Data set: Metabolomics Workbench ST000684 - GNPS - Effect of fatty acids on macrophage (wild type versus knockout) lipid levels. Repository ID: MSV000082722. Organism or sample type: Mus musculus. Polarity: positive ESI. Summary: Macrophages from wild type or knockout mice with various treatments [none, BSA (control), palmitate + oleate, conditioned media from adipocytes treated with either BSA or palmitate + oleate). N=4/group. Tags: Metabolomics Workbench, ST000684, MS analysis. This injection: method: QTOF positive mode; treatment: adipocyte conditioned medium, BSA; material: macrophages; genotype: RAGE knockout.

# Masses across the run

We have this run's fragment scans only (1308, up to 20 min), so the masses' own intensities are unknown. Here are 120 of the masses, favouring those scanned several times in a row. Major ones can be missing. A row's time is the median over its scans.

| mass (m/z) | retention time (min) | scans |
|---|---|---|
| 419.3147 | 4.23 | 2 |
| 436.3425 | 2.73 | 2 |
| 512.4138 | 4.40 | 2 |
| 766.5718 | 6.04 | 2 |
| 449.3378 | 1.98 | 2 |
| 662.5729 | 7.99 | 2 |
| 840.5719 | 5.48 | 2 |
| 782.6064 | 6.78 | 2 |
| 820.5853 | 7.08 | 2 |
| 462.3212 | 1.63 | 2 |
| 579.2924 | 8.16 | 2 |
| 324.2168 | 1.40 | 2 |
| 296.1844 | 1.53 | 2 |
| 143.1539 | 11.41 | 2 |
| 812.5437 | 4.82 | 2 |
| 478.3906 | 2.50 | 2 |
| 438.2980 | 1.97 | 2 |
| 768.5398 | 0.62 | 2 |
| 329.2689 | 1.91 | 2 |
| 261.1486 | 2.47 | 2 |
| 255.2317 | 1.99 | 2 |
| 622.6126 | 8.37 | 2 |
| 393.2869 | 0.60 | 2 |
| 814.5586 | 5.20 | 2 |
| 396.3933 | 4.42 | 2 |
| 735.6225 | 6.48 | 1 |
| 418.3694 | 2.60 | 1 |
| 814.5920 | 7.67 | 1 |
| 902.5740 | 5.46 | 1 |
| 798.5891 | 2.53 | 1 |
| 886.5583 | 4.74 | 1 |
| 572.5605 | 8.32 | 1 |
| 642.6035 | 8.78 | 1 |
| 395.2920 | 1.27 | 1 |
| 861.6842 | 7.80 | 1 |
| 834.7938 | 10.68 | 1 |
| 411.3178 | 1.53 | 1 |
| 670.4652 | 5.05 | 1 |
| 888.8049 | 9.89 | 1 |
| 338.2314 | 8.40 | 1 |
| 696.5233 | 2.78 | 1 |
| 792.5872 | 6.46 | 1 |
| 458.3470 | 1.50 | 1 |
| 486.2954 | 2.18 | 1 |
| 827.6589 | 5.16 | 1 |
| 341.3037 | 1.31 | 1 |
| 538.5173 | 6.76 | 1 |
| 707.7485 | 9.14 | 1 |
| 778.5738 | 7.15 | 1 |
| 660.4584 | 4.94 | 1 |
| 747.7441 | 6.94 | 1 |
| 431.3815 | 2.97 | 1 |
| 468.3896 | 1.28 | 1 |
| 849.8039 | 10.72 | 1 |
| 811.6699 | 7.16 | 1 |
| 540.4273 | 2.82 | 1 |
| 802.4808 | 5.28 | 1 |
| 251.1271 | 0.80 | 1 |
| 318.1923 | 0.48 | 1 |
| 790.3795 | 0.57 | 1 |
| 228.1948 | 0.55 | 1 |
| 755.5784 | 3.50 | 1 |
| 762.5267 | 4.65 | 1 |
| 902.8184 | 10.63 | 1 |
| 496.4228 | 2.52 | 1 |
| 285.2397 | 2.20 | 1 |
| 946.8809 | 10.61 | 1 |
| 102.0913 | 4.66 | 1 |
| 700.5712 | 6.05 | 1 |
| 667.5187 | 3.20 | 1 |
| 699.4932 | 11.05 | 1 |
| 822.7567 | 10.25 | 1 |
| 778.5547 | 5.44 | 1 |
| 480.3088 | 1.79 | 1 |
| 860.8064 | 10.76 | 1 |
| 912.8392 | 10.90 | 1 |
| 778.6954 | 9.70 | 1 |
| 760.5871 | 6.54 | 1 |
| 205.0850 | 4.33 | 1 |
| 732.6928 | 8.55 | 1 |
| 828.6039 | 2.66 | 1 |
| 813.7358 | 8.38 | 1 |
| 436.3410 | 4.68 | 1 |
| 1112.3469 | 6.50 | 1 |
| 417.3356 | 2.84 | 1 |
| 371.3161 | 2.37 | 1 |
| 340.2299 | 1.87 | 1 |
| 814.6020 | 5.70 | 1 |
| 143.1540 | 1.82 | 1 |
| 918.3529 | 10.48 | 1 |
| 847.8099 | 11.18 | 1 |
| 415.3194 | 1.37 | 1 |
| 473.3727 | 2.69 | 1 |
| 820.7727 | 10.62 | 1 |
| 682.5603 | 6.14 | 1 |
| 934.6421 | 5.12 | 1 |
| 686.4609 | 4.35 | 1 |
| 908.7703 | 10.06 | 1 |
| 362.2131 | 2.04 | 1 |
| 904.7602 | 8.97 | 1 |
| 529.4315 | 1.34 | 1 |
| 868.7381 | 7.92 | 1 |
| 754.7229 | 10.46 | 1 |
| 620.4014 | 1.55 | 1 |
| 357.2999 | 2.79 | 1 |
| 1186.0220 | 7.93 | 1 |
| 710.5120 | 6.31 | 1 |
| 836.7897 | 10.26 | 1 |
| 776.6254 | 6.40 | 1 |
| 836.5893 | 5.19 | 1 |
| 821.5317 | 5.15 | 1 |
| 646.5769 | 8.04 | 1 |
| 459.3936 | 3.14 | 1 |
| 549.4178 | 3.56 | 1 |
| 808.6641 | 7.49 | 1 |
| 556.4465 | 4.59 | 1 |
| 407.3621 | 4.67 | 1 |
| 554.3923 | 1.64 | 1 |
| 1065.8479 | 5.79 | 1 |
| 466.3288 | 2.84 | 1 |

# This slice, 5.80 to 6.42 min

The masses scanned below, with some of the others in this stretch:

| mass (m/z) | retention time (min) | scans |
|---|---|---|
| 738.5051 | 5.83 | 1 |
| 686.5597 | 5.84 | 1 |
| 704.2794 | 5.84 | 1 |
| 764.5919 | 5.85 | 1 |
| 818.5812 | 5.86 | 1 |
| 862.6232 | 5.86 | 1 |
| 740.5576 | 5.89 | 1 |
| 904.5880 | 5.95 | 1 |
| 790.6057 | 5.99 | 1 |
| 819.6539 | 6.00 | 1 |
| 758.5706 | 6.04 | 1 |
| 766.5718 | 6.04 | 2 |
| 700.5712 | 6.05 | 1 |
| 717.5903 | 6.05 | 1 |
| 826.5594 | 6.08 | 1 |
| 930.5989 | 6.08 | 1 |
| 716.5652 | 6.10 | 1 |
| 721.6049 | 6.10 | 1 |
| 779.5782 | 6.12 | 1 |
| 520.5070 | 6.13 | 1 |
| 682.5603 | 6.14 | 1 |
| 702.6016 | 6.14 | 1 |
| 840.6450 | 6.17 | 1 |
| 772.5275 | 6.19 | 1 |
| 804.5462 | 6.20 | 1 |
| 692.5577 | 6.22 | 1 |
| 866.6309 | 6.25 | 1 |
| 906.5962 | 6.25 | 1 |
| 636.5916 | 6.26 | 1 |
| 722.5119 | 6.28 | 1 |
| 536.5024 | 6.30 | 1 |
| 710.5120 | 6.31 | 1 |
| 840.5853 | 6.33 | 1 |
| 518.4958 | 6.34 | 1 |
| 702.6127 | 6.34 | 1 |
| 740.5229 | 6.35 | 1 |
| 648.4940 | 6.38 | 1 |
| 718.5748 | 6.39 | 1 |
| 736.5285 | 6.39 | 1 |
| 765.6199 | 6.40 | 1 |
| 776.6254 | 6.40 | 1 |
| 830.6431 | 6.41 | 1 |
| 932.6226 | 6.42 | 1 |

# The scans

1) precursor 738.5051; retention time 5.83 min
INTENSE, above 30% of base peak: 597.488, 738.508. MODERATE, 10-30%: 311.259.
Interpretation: Composition C41H73NO8P+; not identified further. Confidence 0.96. Likely class: Glycerophospholipids.
Assigned peaks: 311.259 C19H35O3+; 597.488 C39H65O4+; 738.508 precursor

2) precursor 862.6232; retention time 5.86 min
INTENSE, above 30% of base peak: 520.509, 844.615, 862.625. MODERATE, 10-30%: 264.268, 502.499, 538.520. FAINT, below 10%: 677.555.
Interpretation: [M+H]+ of Hex2Cer 18:1;O2/16:0, C46H87NO13; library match, given at the level the spectrum supports. (dihexosylceramide).
Assigned peaks: 264.268 C18H34N+; 520.509 C34H66NO2+; 538.520 C34H68NO3+; 844.615 C46H86NO12+ (H2O lost); 862.625 precursor

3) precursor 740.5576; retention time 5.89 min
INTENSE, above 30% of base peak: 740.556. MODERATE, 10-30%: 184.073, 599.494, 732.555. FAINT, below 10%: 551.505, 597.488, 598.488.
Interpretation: Level 3: PC O-34:4 | C42H78NO7P | [M+H]+.
Assigned peaks: 184.073 C5H15NO4P+; 740.556 precursor

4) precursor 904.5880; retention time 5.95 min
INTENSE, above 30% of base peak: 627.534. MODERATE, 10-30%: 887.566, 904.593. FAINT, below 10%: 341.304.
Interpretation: Likely formula C47H83O13P ([M+NH4]+, ion C47H87NO13P+). Confidence 0.99. Likely class: Glycerophospholipids.
Assigned peaks: 341.304 C21H41O3+; 627.534 C41H71O4+; 887.566 C47H84O13P+ (NH3 lost); 904.593 precursor

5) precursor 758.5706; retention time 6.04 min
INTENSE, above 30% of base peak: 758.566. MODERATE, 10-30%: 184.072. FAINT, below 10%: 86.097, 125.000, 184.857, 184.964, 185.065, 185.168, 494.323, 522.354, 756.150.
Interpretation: phosphatidylcholine; PC 34:2; C42H80NO8P; [M+H]+.
Assigned peaks: 125.000 C2H6O4P+; 184.072 C5H15NO4P+; 494.323 C24H49NO7P+; 522.354 C26H53NO7P+; 758.566 precursor

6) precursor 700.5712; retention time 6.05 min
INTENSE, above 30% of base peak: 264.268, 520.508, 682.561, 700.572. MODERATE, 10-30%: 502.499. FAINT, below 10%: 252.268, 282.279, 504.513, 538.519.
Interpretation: HexCer 18:1;O2/16:0, C40H77NO8, [M+H]+; hexosylceramide by its class-specific fragments.
Assigned peaks: 252.268 C17H34N+; 264.268 C18H34N+; 282.279 C18H36NO+; 502.499 C34H64NO+; 504.513 C34H66NO+; 520.508 C34H66NO2+; 538.519 C34H68NO3+; 682.561 C40H76NO7+ (H2O lost); 700.572 precursor

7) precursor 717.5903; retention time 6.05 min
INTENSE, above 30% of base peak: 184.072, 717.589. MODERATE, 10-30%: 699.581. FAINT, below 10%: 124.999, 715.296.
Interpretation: Lipid: SM 35:1;O2 (C40H81N2O6P, [M+H]+).
Assigned peaks: 124.999 C2H6O4P+; 184.072 C5H15NO4P+; 699.581 C40H80N2O5P+ (H2O lost); 717.589 precursor

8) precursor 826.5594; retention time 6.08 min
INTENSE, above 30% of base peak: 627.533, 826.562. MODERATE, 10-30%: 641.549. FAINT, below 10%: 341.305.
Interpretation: PS 39:4, C45H80NO10P, [M+H]+; phosphatidylserine by its class-specific fragments.
Assigned peaks: 341.305 C21H41O3+; 627.533 C41H71O4+; 641.549 C42H73O4+; 826.562 precursor

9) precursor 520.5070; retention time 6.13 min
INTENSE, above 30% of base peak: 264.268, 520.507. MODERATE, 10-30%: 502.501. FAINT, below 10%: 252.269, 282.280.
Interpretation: Composition C34H66NO2+; not identified further. Confidence 1.00. Likely class: Sphingolipids.
Assigned peaks: 252.269 C17H34N+; 264.268 C18H34N+; 282.280 C18H36NO+; 520.507 precursor

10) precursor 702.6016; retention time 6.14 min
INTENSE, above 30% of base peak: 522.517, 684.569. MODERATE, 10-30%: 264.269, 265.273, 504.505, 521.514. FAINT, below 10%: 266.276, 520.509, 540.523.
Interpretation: Candidate ion formulas, none certain: C44H80NO5+ 0.54. If right, neutral C44H76O5, [M+NH4]+. Under C44H80NO5+: fragments: 520.509 C34H66NO2+, 264.269 C18H34N+. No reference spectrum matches.

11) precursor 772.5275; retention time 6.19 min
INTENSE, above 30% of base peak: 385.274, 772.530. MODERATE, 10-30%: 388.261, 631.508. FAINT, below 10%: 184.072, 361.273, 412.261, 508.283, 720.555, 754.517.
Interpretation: Composition C45H75NO7P+; not identified further. Confidence 1.00. Likely class: Glycerophospholipids.
Assigned peaks: 184.072 C5H15NO4P+; 361.273 C23H37O3+; 385.274 C25H37O3+; 508.283 C27H43NO6P+; 631.508 C43H67O3+; 754.517 C45H73NO6P+ (H2O lost); 772.530 precursor

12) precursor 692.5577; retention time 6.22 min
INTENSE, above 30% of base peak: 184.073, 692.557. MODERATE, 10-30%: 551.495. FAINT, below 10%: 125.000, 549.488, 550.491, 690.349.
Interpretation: ether phosphatidylcholine; PC O-30:0; C38H78NO7P; [M+H]+. Sum composition; the individual chains are not resolved.
Assigned peaks: 125.000 C2H6O4P+; 184.073 C5H15NO4P+; 549.488 C35H65O4+; 692.557 precursor

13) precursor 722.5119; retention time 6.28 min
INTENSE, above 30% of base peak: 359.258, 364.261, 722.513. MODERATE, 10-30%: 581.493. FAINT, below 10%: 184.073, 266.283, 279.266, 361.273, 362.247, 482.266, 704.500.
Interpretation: Likely formula C41H72NO7P ([M+H]+, ion C41H73NO7P+). Confidence 1.00. Likely class: Glycerophospholipids.
Assigned peaks: 184.073 C5H15NO4P+; 266.283 C18H36N+; 279.266 C19H35O+; 359.258 C23H35O3+; 361.273 C23H37O3+; 482.266 C25H41NO6P+; 581.493 C39H65O3+; 704.500 C41H71NO6P+ (H2O lost); 722.513 precursor

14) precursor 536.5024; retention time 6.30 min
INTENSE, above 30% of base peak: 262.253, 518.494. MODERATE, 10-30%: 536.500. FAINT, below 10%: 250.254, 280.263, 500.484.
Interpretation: Likely formula C34H65NO3 ([M+H]+, ion C34H66NO3+). Confidence 1.00. Likely class: Sphingolipids.
Assigned peaks: 250.254 C17H32N+; 262.253 C18H32N+; 280.263 C18H34NO+; 500.484 C34H62NO+ (2 H2O lost); 518.494 C34H64NO2+ (H2O lost); 536.500 precursor

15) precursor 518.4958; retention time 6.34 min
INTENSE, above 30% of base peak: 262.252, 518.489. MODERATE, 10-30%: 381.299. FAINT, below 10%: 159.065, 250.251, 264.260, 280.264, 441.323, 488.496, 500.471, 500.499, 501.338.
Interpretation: Comes out with scan 14, and the two masses fit one molecule, C34H65NO3, as [M+H]+ there and [M+H-H2O]+ here. The ion is then C34H64NO2+.
Assigned peaks: 250.251 C17H32N+; 262.252 C18H32N+; 280.264 C18H34NO+; 518.489 precursor

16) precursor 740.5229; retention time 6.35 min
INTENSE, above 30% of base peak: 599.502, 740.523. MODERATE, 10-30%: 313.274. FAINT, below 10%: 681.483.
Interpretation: PE 36:4, C41H74NO8P, [M+H]+; phosphatidylethanolamine by its class-specific fragments.
Assigned peaks: 313.274 C19H37O3+; 599.502 C39H67O4+; 681.483 C39H70O7P+ (C2H5NO lost); 740.523 precursor

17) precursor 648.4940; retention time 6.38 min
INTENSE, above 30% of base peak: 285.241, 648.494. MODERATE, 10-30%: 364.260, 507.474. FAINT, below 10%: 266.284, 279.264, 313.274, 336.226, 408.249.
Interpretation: Likely formula C35H70NO7P ([M+H]+, ion C35H71NO7P+). Confidence 0.98. Likely class: Glycerophospholipids.
Assigned peaks: 266.284 C18H36N+; 285.241 C17H33O3+; 313.274 C19H37O3+; 364.260 C18H39NO4P+; 408.249 C19H39NO6P+; 507.474 C33H63O3+; 648.494 precursor

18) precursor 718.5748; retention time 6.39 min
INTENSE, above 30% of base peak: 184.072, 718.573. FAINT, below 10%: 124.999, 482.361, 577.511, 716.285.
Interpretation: Lipid: PC O-32:1 (C40H80NO7P, [M+H]+).
Assigned peaks: 124.999 C2H6O4P+; 184.072 C5H15NO4P+; 482.361 C24H53NO6P+; 718.573 precursor

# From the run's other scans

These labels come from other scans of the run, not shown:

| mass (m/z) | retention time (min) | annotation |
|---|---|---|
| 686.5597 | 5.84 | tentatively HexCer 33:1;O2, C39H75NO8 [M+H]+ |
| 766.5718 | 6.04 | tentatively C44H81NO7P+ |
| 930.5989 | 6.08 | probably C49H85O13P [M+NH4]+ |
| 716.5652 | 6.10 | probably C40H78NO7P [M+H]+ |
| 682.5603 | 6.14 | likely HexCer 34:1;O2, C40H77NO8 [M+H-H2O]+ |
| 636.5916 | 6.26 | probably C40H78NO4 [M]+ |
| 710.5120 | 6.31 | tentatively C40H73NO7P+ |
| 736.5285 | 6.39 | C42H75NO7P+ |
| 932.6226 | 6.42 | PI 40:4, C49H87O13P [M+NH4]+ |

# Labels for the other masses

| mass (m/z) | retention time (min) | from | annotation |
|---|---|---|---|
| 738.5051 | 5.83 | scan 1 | C41H73NO8P+ |
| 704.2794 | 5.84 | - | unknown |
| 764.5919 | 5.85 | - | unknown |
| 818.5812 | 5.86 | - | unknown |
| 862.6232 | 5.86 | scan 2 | putatively Hex2Cer 18:1;O2/16:0, C46H87NO13 [M+H]+ |
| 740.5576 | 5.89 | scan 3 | PC O-34:4, C42H78NO7P [M+H]+ |
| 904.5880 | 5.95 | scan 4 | probably C47H83O13P [M+NH4]+ |
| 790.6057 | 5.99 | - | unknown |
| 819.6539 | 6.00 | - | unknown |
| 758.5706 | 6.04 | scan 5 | PC 34:2, C42H80NO8P [M+H]+ |
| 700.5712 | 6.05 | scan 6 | HexCer 18:1;O2/16:0, C40H77NO8 [M+H]+ |
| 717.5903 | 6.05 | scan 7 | SM 35:1;O2, C40H81N2O6P [M+H]+ |
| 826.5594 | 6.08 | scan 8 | PS 39:4, C45H80NO10P [M+H]+ |
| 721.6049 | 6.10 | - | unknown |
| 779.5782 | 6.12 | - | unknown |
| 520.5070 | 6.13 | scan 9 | C34H66NO2+ |
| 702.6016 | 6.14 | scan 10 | unknown |
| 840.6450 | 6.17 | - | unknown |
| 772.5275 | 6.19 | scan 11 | C45H75NO7P+ |
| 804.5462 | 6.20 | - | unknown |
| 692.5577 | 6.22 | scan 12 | PC O-30:0, C38H78NO7P [M+H]+ |
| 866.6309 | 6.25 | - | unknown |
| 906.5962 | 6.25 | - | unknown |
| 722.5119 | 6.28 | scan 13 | probably C41H72NO7P [M+H]+ |
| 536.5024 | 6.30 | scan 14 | probably C34H65NO3 [M+H]+ |
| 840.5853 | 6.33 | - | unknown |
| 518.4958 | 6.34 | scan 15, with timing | probably [M+H-H2O]+ of the molecule that gives 536.5024 (C34H65NO3) |
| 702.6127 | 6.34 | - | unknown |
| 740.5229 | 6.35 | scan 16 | PE 36:4, C41H74NO8P [M+H]+ |
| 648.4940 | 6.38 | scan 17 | probably C35H70NO7P [M+H]+ |
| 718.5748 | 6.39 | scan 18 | PC O-32:1, C40H80NO7P [M+H]+ |
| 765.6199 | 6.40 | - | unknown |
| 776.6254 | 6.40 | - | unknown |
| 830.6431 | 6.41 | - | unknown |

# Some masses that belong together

- At 6.30 min, 2 masses probably come from one molecule, C34H65NO3: 536.5024 [M+H]+ and 518.4958 [M+H-H2O]+.